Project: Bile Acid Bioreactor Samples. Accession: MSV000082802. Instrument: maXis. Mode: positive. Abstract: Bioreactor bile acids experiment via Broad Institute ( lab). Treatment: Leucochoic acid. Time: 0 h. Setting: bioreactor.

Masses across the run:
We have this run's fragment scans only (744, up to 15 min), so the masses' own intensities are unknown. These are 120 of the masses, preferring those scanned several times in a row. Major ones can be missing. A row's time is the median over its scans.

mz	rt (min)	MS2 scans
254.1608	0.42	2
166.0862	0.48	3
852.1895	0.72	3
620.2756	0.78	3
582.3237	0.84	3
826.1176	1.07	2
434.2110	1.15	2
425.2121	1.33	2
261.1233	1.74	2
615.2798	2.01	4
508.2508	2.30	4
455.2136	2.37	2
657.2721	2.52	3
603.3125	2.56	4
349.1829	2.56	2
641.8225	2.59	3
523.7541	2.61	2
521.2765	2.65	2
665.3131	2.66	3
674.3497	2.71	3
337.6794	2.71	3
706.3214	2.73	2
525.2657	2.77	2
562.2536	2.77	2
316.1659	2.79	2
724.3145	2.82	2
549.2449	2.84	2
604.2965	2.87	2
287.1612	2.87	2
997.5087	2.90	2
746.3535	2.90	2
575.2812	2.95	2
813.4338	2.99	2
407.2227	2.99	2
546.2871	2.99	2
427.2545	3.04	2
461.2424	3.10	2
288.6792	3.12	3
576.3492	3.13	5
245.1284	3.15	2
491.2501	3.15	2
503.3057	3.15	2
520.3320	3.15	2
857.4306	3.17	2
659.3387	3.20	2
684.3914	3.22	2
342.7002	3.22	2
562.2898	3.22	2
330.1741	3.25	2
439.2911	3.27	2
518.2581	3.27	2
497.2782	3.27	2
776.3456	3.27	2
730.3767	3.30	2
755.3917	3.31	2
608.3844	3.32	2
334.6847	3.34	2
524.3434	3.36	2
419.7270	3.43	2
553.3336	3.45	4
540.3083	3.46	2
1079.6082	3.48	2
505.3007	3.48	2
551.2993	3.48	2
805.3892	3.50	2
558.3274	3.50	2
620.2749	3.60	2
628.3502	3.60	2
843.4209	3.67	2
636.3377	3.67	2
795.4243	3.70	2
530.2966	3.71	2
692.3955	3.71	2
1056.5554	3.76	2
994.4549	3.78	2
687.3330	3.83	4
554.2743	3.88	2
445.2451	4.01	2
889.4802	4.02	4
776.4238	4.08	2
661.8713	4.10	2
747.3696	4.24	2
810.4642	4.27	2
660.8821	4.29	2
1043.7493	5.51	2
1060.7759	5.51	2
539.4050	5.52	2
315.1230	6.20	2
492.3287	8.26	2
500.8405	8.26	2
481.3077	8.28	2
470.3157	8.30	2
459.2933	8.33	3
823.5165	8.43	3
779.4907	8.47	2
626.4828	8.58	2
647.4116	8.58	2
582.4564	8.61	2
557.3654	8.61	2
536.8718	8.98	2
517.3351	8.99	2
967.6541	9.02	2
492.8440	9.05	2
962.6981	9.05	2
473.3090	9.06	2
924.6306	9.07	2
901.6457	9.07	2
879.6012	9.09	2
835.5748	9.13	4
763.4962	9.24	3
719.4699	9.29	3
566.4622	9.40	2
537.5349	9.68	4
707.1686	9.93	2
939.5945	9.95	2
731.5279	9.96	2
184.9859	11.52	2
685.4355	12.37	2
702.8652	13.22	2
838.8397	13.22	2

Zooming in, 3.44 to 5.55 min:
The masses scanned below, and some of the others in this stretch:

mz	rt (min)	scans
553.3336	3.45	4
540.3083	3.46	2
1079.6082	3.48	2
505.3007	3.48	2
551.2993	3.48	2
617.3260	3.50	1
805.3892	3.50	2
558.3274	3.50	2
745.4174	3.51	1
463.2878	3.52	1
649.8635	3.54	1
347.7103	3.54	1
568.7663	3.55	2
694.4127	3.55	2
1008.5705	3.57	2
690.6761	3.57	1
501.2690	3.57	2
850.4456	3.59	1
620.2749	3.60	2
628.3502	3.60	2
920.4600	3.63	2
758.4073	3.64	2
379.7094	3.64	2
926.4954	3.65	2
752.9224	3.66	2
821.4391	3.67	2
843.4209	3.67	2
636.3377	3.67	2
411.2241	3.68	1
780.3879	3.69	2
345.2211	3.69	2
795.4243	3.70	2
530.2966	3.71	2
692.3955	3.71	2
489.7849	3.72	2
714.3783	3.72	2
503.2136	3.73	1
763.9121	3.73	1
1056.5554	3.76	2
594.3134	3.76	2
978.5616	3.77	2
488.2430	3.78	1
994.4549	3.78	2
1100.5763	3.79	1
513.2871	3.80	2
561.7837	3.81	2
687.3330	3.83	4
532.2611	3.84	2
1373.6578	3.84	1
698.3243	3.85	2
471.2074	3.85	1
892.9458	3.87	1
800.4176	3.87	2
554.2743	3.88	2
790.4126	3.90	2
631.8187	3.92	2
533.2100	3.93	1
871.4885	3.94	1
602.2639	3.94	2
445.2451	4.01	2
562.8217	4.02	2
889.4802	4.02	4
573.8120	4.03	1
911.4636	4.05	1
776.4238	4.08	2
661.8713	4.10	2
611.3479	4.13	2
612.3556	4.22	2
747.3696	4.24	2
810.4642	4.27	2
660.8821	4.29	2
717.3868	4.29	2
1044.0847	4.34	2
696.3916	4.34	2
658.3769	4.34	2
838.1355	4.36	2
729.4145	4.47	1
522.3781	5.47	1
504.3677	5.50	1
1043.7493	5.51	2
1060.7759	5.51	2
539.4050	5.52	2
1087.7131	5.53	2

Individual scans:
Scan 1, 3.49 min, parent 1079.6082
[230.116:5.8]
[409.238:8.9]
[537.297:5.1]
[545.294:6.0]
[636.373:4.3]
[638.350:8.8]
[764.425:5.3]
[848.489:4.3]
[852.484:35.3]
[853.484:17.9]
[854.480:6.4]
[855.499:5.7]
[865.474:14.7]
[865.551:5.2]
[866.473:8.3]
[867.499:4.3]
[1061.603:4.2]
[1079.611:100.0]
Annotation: Mass differences fit H2O to 1061.603. Best ion formula, uncertain: C49H83N12O15+. (p = 0.59)

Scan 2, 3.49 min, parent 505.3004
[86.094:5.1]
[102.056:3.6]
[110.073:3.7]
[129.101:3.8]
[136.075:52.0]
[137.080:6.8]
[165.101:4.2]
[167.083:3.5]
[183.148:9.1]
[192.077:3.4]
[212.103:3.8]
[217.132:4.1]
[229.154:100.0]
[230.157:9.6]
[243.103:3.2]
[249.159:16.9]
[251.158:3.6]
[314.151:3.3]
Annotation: [M+H]+ of C26H40N4O6; a weak lead is CCC(C)C(NC(=O)C1CCCN1C(=O)C(NC(=O)C(N)Cc1ccc(O)cc1)C(C)CC)C(=O)O or something close to it. (p = 0.52).
Ranked candidates for C26H40N4O6 [M+H]+:
- CCC(C)C(NC(=O)C1CCCN1C(=O)C(NC(=O)C(N)Cc1ccc(O)cc1)C(C)CC)C(=O)O, p=0.38
- CCC(C)C(NC(=O)C1CCCN1C(=O)C(CC(C)C)NC(=O)C(N)Cc1ccc(O)cc1)C(=O)O (in silico), p=0.03
- CCC(C)C(NC(=O)C(N)Cc1ccc(O)cc1)C(=O)N1CCCC1C(=O)NC(CC(C)C)C(=O)O (in silico), p=0.03
- not listed, p=0.56

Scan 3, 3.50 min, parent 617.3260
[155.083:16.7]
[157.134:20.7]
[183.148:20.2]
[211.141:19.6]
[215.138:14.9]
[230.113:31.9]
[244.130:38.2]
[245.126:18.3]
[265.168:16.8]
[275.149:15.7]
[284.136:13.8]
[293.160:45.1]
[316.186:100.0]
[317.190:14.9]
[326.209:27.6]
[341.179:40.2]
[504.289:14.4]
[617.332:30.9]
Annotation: C30H45N6O8+; most likely C30H44N6O8 as [M+H]+. No structure assigned. This scan alone may not settle the call. (p = 0.80)

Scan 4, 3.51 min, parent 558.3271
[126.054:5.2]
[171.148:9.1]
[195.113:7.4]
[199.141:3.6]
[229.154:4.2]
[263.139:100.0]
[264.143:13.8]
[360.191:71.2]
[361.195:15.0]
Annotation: Likely CC(C)C(N)C(=O)NC(C(=O)N1CCCC1C(=O)N1CCCC1C(=O)NC(Cc1ccccc1)C(=O)O)C(C)C or a close isomer (C29H43N5O6, [M+H]+). (p = 0.78)

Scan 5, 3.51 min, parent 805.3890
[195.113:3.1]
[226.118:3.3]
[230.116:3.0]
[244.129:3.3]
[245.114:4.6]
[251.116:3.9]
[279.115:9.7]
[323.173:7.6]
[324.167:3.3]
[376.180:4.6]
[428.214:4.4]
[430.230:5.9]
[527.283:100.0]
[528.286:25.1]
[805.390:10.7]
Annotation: C37H57N8O10S+; most likely C37H56N8O10S as [M+H]+. No structure assigned. (p = 0.82).
Ranked candidates for C37H56N8O10S [M+H]+:
- CSCCC(N)C(=O)NC(Cc1ccccc1)C(=O)N1CCCC1C(=O)N1CCCC1C(=O)NC(CCC(N)=O)C(=O)NC(CO)C(=O)NC(C(=O)O)C(C)C (in silico), p=0.21
- not listed, p=0.79

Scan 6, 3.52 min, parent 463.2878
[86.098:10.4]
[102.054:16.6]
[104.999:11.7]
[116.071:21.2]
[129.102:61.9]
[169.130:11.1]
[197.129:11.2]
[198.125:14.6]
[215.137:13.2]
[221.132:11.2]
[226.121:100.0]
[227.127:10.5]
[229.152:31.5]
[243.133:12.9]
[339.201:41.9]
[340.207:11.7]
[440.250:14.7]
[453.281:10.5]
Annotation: Small ions: 116.071 C5H10NO2+, 102.054 C4H8NO2+, 86.098 C5H12N+. No formula scored well. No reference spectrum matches.

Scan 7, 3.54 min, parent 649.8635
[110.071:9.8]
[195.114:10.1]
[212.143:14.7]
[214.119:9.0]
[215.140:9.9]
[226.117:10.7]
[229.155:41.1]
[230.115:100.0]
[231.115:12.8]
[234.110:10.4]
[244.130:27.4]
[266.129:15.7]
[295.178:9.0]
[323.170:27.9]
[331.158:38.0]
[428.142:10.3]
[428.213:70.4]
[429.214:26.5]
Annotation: No formula scored well. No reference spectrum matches.

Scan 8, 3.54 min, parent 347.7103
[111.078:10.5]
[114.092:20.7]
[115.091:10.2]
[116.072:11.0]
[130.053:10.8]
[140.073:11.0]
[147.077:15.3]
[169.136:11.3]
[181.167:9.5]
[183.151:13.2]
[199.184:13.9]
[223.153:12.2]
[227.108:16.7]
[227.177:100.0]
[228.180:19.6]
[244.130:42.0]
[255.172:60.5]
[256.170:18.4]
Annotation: Small ions: 116.072 C5H10NO2+. No formula scored well. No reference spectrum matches.

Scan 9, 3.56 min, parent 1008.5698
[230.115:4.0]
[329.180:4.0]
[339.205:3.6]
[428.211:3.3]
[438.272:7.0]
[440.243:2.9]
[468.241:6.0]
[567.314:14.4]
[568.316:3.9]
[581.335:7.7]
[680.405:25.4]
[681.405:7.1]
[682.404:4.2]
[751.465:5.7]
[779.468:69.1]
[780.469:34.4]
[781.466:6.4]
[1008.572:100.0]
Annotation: [M+H]+ of C46H77N11O14; a weak lead is CCC(C)C(NC(=O)C(CCC(=O)O)NC(=O)C(CC(C)C)NC(=O)C(CCC(N)=O)NC(=O)C1CCCN1C(=O)C(N)C(C)C)C(=O)NC(C(=O)N1CCCC1C(=O)NC(CC(N)=O)C(=O)O)C(C)C or something close to it. (p = 0.60)

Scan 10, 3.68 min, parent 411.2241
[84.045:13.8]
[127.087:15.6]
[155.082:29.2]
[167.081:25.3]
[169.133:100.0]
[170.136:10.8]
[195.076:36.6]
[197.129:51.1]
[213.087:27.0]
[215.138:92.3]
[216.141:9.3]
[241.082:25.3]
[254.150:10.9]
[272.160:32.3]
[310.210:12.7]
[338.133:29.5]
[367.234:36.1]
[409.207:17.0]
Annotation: Mass differences fit CO2 to 367.234. Small ions: 84.045 C4H6NO+. No formula scored well. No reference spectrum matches.

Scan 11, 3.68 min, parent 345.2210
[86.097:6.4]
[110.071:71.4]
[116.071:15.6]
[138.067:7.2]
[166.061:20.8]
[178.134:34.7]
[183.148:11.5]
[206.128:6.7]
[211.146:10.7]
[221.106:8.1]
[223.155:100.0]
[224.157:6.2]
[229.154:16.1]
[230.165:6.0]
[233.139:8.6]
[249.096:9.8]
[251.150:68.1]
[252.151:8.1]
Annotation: Probably not a sample metabolite as such: magnesium adduct ion, MgC13H34N2O5Na+. (p = 0.51)

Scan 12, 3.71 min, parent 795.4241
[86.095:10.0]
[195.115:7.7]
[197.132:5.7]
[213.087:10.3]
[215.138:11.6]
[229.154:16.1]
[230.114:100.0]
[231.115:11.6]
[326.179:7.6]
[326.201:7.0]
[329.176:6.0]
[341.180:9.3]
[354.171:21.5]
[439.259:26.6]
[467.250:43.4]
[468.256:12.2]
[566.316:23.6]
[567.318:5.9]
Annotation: C36H59N8O12+; most likely C36H58N8O12 as [M+H]+. No structure assigned. (p = 0.74).
Ranked candidates for C36H58N8O12 [M+H]+:
- CCC(C)C(NC(=O)C(CCC(=O)O)NC(=O)C(CC(C)C)NC(=O)C1CCC(=O)N1)C(=O)NC(C(=O)N1CCCC1C(=O)NC(CC(N)=O)C(=O)O)C(C)C (in silico), p=0.08
- CCC(C)C(NC(=O)C1CCC(=O)N1)C(=O)NC(CCC(=O)O)C(=O)NC(C(=O)NC(C(=O)N1CCCC1C(=O)NC(CC(N)=O)C(=O)O)C(C)C)C(C)CC (in silico), p=0.03
- not listed, p=0.89

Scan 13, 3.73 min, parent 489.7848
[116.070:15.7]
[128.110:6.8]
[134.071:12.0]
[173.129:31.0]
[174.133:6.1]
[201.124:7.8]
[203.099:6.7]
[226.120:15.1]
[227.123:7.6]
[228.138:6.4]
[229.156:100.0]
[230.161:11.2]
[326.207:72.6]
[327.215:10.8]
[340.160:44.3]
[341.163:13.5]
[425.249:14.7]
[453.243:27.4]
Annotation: Small ions: 116.070 C5H10NO2+. No formula scored well. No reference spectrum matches.

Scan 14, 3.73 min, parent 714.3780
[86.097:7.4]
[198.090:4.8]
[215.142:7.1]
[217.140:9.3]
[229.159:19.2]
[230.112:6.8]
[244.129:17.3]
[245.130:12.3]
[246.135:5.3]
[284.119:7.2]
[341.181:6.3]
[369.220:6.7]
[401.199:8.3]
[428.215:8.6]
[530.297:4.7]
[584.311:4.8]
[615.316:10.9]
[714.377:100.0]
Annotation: Small ions: 86.097 C5H12N+. Commonly read as 86.097 (leucine or isoleucine immonium), though other structures fit. No formula scored well. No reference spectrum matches.

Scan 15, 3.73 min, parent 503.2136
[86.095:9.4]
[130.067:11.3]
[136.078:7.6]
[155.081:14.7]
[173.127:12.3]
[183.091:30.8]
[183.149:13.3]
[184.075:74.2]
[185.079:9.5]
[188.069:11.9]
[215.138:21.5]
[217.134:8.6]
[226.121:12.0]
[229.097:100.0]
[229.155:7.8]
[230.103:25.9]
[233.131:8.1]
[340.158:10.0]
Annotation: Small ions: 86.095 C5H12N+. No formula scored well. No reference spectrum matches.

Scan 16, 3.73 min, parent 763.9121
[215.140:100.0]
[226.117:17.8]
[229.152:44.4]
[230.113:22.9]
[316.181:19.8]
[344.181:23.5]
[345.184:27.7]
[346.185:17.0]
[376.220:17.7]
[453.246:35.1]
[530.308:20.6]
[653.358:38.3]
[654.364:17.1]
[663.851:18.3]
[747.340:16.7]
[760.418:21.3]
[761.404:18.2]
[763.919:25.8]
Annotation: No formula scored well. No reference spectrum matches.

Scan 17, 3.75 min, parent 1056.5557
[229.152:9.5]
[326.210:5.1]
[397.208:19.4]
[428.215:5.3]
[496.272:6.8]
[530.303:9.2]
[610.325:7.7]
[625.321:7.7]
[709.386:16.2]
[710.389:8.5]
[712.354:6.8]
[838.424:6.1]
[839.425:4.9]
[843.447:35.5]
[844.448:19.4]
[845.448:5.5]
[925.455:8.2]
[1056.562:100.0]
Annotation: Best ion formula, uncertain: C46H78N11O17+. (p = 0.69)

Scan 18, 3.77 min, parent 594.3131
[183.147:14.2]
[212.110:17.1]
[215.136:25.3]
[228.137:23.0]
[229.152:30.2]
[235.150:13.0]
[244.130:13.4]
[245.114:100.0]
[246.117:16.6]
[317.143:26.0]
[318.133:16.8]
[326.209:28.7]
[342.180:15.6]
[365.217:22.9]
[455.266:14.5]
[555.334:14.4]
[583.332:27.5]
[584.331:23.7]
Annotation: No formula scored well. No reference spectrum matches.

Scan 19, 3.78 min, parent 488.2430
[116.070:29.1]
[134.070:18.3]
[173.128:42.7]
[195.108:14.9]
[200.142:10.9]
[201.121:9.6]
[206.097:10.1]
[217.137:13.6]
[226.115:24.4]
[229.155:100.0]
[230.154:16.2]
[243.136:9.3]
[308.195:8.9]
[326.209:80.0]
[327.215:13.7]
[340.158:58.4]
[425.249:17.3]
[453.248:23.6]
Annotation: Small ions: 116.070 C5H10NO2+. No formula scored well. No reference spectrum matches.

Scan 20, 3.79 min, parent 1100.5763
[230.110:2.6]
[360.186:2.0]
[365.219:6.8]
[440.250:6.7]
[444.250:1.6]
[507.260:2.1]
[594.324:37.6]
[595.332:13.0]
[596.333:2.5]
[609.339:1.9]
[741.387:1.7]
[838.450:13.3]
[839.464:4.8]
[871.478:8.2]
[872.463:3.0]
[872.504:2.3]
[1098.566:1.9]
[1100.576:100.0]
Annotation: Composition C55H78N11O13+; not identified further.

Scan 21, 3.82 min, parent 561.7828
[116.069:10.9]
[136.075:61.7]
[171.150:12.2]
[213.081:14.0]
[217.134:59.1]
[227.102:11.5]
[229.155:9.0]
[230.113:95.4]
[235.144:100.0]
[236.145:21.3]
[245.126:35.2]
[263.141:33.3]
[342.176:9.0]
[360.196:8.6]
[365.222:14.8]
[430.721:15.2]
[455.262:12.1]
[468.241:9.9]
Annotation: Small ions: 116.069 C5H10NO2+. No formula scored well. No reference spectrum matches.

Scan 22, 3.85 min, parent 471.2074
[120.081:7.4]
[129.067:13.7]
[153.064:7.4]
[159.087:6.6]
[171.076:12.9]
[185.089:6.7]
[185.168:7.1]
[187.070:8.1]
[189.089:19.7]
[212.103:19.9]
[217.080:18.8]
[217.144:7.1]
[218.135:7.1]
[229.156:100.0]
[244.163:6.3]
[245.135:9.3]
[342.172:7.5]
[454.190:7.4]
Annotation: No formula scored well. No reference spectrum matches.

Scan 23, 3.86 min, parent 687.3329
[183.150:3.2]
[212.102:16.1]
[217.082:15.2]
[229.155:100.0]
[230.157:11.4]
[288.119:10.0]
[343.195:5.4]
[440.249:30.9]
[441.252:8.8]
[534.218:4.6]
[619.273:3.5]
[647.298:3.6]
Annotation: No formula scored well. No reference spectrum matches.

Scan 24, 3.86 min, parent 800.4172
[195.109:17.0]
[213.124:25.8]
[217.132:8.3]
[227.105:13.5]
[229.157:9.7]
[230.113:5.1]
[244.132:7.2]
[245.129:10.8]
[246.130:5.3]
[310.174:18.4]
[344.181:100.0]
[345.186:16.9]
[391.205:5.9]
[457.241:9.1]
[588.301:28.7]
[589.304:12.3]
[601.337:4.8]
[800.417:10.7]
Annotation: C39H58N7O11+; most likely C39H57N7O11 as [M+H]+. No structure assigned. (p = 0.90)

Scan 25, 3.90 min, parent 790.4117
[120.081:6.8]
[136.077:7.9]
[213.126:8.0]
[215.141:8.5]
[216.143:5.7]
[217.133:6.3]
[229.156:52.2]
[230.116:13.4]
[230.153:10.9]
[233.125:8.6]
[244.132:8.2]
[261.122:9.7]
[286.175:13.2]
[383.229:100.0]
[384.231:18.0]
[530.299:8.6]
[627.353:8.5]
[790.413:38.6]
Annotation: [M+H]+ of C41H55N7O9; a weak lead is CCC(C)C(NC(=O)C1CCCN1C(=O)CNC(=O)C1CCCN1C(=O)C(Cc1ccccc1)NC(=O)C1CCCN1C(=O)C(N)Cc1ccc(O)cc1)C(=O)O or something close to it. (p = 0.68)

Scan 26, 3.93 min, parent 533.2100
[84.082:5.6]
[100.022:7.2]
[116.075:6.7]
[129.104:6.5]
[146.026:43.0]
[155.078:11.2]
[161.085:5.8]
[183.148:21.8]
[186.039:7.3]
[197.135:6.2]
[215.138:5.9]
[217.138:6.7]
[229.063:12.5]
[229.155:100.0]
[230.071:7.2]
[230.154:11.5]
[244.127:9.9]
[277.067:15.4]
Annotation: Small ions: 129.104 C6H13N2O+, 84.082 C5H10N+. No formula scored well. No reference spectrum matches.

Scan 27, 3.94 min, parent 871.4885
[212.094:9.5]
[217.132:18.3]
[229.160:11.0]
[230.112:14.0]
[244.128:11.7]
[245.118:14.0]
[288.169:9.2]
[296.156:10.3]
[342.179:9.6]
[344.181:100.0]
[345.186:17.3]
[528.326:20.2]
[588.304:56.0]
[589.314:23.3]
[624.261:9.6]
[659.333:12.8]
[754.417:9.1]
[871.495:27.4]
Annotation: Best ion formula, uncertain: C43H67N8O11+. This scan alone may not settle the call. (p = 0.73)

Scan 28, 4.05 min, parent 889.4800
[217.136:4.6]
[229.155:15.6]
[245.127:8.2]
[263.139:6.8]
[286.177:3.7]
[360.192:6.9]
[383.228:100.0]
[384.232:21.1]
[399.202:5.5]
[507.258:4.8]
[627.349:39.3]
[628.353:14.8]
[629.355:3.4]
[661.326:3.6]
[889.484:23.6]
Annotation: [M+H]+ of C46H64N8O10; a weak lead is CCC(C)C(NC(=O)C1CCCN1C(=O)CNC(=O)C1CCCN1C(=O)C(Cc1ccccc1)NC(=O)C1CCCN1C(=O)C(Cc1ccc(O)cc1)NC(=O)C(N)C(C)C)C(=O)O or something close to it. (p = 0.51).
Ranked candidates for C46H64N8O10 [M+H]+:
- CCC(C)C(NC(=O)C1CCCN1C(=O)CNC(=O)C1CCCN1C(=O)C(Cc1ccccc1)NC(=O)C1CCCN1C(=O)C(Cc1ccc(O)cc1)NC(=O)C(N)C(C)C)C(=O)O, p=0.38
- not listed, p=0.62

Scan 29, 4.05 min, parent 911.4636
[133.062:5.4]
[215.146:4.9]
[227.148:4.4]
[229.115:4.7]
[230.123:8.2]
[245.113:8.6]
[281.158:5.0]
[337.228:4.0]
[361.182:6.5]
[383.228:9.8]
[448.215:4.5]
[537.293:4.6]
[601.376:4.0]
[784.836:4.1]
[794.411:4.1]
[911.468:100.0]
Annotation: Elutes with scan 28, and the two masses fit one molecule, C46H64N8O10, as [M+H]+ there and [M+Na]+ here. [M+Na]+ of C46H64N8O10; a weak lead is CCC(C)C(NC(=O)C1CCCN1C(=O)CNC(=O)C1CCCN1C(=O)C(Cc1ccccc1)NC(=O)C1CCCN1C(=O)C(Cc1ccc(O)cc1)NC(=O)C(N)C(C)C)C(=O)O or something close to it. Another ion of the same compound would help confirm this. (p = 0.51)

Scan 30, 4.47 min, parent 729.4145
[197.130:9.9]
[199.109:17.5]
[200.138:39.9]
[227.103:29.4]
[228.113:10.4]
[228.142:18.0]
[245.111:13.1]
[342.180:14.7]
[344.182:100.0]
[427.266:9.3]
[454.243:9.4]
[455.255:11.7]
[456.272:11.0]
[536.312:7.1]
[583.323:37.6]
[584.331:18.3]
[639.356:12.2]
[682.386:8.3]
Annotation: No formula scored well. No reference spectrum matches.

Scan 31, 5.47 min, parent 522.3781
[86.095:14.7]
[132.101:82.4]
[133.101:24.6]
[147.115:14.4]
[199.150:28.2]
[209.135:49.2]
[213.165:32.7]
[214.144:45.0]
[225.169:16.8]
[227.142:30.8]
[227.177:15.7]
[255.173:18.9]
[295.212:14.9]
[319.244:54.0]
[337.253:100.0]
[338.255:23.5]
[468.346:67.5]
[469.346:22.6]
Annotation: Mass differences fit 3 H2O to 468.346. Composition C30H52NO6+; not identified further. (p = 1.00) Likely class: Steroids and steroid derivatives.

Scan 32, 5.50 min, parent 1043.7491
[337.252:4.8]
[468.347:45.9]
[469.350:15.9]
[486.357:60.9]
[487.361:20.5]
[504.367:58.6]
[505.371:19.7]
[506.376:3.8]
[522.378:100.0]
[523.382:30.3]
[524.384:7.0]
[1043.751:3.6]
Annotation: Composition C60H103N2O12+; not identified further. (p = 0.99)

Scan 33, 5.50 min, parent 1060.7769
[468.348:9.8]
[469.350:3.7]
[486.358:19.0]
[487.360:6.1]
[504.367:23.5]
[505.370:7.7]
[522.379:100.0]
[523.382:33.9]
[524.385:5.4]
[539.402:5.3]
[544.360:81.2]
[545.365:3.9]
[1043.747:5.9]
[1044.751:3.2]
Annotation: Best ion formula, uncertain: C60H106N3O12+. Another ion of the same compound would help confirm this. Much of the strong signal is not assigned to this ion.

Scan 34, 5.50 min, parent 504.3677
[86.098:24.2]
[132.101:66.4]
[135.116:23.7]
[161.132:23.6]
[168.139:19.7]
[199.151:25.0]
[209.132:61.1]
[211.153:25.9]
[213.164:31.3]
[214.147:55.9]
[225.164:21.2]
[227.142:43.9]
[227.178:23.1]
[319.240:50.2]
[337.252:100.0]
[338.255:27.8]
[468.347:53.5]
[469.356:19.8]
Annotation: Mass differences fit 2 H2O to 468.347. Composition C30H50NO5+; not identified further. (p = 0.96) Likely class: Steroids and steroid derivatives. This scan alone may not settle the call.

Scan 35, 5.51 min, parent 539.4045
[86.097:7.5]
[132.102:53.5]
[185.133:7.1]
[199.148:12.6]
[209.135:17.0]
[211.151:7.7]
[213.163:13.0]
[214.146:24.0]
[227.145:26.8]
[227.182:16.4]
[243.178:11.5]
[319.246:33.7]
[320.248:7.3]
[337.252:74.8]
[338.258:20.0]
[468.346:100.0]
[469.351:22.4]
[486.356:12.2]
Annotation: Likely Leucocholic acid, CC(C)CC(NC(=O)CCC(C)C1CCC2C3C(O)CC4CC(O)CCC4(C)C3CC(O)C12C)C(=O)O or a close isomer (C30H51NO6, [M+NH4]+). (p = 0.81)

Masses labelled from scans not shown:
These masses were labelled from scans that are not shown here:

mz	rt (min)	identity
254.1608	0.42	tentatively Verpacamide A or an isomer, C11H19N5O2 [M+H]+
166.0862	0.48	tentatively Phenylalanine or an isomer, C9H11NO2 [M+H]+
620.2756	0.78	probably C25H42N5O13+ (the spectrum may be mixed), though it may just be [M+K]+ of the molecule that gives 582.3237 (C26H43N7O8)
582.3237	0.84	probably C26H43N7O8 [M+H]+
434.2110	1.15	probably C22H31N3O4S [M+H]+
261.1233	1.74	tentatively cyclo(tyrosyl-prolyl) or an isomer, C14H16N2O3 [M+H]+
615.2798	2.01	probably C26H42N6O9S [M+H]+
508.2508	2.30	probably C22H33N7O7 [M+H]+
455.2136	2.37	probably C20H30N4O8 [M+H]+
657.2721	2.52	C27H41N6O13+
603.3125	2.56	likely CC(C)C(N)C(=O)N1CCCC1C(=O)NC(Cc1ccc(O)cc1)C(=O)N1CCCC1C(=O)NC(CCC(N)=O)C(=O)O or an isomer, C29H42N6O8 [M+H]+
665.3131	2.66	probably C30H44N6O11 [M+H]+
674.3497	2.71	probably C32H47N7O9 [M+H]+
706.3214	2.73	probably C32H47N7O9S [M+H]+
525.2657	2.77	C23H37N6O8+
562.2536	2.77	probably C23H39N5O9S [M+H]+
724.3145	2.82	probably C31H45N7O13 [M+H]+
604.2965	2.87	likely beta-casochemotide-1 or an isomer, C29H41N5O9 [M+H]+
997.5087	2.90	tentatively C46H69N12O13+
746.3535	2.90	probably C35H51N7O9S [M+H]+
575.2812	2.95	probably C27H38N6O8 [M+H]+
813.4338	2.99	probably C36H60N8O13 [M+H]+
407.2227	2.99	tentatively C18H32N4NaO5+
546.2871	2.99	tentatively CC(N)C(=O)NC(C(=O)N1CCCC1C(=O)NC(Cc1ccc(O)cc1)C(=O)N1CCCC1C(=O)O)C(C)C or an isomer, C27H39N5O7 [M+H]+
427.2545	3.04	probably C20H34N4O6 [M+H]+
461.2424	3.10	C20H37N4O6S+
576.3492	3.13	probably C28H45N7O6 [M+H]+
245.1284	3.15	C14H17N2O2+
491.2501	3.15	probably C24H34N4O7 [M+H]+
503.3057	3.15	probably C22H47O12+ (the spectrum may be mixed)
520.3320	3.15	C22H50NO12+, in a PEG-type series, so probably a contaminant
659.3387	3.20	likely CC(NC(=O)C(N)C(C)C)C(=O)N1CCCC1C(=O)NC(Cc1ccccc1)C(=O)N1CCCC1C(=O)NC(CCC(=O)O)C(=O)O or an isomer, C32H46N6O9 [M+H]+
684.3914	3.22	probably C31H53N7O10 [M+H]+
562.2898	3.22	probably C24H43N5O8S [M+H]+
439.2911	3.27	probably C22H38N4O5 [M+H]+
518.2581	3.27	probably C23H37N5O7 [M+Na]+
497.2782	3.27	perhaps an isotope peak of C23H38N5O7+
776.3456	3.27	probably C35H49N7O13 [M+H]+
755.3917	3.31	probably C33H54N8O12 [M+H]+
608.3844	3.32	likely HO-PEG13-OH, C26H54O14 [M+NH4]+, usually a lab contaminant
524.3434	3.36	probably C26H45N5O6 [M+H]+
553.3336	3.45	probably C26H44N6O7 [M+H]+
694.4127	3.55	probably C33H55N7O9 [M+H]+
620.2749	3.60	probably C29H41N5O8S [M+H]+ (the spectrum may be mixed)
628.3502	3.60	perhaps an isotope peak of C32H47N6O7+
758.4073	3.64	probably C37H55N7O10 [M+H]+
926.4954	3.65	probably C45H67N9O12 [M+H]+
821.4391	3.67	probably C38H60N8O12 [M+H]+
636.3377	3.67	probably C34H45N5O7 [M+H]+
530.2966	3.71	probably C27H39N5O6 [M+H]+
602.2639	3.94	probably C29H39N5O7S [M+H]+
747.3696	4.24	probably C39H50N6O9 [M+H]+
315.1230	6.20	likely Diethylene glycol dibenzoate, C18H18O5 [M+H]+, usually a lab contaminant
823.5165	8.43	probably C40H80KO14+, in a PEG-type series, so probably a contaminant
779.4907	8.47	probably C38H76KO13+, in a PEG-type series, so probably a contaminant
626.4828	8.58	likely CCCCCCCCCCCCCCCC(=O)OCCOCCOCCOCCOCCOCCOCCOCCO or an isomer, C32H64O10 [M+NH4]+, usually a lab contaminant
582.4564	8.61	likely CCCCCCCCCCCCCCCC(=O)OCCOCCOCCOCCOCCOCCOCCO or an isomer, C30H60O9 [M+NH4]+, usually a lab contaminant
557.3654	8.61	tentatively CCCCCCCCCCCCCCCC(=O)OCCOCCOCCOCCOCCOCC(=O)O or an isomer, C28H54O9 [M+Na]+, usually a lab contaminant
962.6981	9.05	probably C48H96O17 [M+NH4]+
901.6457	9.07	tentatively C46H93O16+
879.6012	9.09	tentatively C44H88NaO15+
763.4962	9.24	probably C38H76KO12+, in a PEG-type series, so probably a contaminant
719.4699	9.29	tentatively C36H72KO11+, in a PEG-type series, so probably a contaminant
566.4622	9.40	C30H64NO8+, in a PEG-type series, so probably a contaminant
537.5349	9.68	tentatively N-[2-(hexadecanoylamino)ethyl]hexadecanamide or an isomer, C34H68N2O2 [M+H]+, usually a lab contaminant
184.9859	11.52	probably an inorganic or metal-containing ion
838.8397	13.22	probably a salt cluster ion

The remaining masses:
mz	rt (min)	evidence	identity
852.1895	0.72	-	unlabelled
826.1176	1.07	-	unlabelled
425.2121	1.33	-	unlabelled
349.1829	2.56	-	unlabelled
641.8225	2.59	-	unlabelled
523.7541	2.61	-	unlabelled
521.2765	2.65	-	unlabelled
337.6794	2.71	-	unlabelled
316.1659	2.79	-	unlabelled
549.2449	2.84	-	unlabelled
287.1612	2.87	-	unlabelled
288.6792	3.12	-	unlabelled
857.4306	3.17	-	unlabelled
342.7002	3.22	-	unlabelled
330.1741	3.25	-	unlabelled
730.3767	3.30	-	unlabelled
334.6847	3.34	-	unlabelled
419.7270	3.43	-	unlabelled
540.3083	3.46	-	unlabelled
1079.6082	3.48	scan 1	tentatively C49H83N12O15+
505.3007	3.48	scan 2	tentatively CCC(C)C(NC(=O)C1CCCN1C(=O)C(NC(=O)C(N)Cc1ccc(O)cc1)C(C)CC)C(=O)O or an isomer, C26H40N4O6 [M+H]+
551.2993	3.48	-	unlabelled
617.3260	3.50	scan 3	probably C30H44N6O8 [M+H]+
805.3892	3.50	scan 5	probably C37H56N8O10S [M+H]+
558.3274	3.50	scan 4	likely CC(C)C(N)C(=O)NC(C(=O)N1CCCC1C(=O)N1CCCC1C(=O)NC(Cc1ccccc1)C(=O)O)C(C)C or an isomer, C29H43N5O6 [M+H]+
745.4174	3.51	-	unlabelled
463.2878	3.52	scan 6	unlabelled
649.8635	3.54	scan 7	unlabelled
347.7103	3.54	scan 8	unlabelled
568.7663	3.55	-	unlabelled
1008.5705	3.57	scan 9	tentatively CCC(C)C(NC(=O)C(CCC(=O)O)NC(=O)C(CC(C)C)NC(=O)C(CCC(N)=O)NC(=O)C1CCCN1C(=O)C(N)C(C)C)C(=O)NC(C(=O)N1CCCC1C(=O)NC(CC(N)=O)C(=O)O)C(C)C or an isomer, C46H77N11O14 [M+H]+
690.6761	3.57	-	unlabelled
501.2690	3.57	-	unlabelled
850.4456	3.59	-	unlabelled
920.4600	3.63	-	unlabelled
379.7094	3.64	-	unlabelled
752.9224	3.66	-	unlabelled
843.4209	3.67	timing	probably [M+Na]+ of the molecule that gives 821.4391 (C38H60N8O12)
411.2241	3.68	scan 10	unlabelled
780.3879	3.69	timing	probably [M+Na]+ of the molecule that gives 758.4073 (C37H55N7O10)
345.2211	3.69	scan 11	probably a magnesium adduct ion
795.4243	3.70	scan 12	probably C36H58N8O12 [M+H]+
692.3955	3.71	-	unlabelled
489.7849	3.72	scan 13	unlabelled
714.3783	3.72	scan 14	unlabelled
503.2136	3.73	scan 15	unlabelled
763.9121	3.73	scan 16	unlabelled
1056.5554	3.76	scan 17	tentatively C46H78N11O17+
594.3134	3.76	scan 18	unlabelled
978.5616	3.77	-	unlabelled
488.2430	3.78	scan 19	unlabelled
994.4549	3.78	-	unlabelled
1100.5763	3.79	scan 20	probably C55H78N11O13+
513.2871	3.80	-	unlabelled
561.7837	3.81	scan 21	unlabelled
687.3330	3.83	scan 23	unlabelled
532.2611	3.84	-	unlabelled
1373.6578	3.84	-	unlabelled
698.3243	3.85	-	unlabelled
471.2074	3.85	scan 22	unlabelled
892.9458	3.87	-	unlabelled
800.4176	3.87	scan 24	probably C39H57N7O11 [M+H]+
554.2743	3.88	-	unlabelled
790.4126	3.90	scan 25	tentatively CCC(C)C(NC(=O)C1CCCN1C(=O)CNC(=O)C1CCCN1C(=O)C(Cc1ccccc1)NC(=O)C1CCCN1C(=O)C(N)Cc1ccc(O)cc1)C(=O)O or an isomer, C41H55N7O9 [M+H]+
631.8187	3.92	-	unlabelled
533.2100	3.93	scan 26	unlabelled
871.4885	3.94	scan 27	tentatively C43H67N8O11+
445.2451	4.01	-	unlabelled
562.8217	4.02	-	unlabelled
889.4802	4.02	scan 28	tentatively CCC(C)C(NC(=O)C1CCCN1C(=O)CNC(=O)C1CCCN1C(=O)C(Cc1ccccc1)NC(=O)C1CCCN1C(=O)C(Cc1ccc(O)cc1)NC(=O)C(N)C(C)C)C(=O)O or an isomer, C46H64N8O10 [M+H]+
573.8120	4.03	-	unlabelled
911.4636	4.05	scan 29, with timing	probably [M+Na]+ of the molecule that gives 889.4802 (C46H64N8O10)
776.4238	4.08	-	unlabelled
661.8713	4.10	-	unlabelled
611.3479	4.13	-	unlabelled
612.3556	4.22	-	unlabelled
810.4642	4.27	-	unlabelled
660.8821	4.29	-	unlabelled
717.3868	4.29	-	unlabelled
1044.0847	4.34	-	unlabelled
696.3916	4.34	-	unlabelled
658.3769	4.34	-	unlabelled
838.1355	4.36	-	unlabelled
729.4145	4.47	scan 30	unlabelled
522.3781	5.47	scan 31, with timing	probably [M+H]+ of the molecule that gives 539.4050 (likely Leucocholic acid or an isomer)
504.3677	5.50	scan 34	probably C30H50NO5+
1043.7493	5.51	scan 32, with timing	probably [2M+H]+ of the molecule that gives 539.4050 (likely Leucocholic acid or an isomer)
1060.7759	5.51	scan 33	tentatively C60H106N3O12+ (the spectrum may be mixed)
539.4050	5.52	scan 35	likely Leucocholic acid or an isomer, C30H51NO6 [M+NH4]+
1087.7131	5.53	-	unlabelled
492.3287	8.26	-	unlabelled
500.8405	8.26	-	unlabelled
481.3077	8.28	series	likely a PEG-type polymer or detergent, one of a series with steps of C2H4O
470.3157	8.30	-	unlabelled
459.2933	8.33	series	likely a PEG-type polymer or detergent, one of a series with steps of C2H4O
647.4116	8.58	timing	probably [M+K]+ of the molecule that gives 626.4828 (C32H64O10), usually a lab contaminant
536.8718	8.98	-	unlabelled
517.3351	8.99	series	likely a PEG-type polymer or detergent, one of a series with steps of C2H4O
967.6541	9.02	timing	probably [M+Na]+ of the molecule that gives 962.6981 (C48H96O17)
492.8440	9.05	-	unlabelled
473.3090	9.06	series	likely a PEG-type polymer or detergent, one of a series with steps of C2H4O
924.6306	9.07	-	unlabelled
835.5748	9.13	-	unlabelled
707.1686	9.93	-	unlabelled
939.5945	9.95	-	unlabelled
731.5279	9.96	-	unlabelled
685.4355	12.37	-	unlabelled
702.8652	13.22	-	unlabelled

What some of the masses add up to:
- At 3.64 min, 2 masses probably come from one molecule, C37H55N7O10: 758.4073 [M+H]+ and 780.3879 [M+Na]+.
- At 3.67 min, 2 masses probably come from one molecule, C38H60N8O12: 821.4391 [M+H]+ and 843.4209 [M+Na]+.
- At 4.02 min, 2 masses probably come from one molecule, tentatively CCC(C)C(NC(=O)C1CCCN1C(=O)CNC(=O)C1CCCN1C(=O)C(Cc1ccccc1)NC(=O)C1CCCN1C(=O)C(Cc1ccc(O)cc1)NC(=O)C(N)C(C)C)C(=O)O or an isomer (C46H64N8O10): 889.4802 [M+H]+ and 911.4636 [M+Na]+.
- At 5.52 min, 3 masses probably come from one molecule, likely Leucocholic acid or an isomer (C30H51NO6): 539.4050 [M+NH4]+, 522.3781 [M+H]+ and 1043.7493 [2M+H]+.
- At 8.58 min, 2 masses probably come from one molecule, likely CCCCCCCCCCCCCCCC(=O)OCCOCCOCCOCCOCCOCCOCCOCCO or an isomer (C32H64O10), usually a lab contaminant: 626.4828 [M+NH4]+ and 647.4116 [M+K]+.
- At 9.05 min, 2 masses probably come from one molecule, C48H96O17: 962.6981 [M+NH4]+ and 967.6541 [M+Na]+.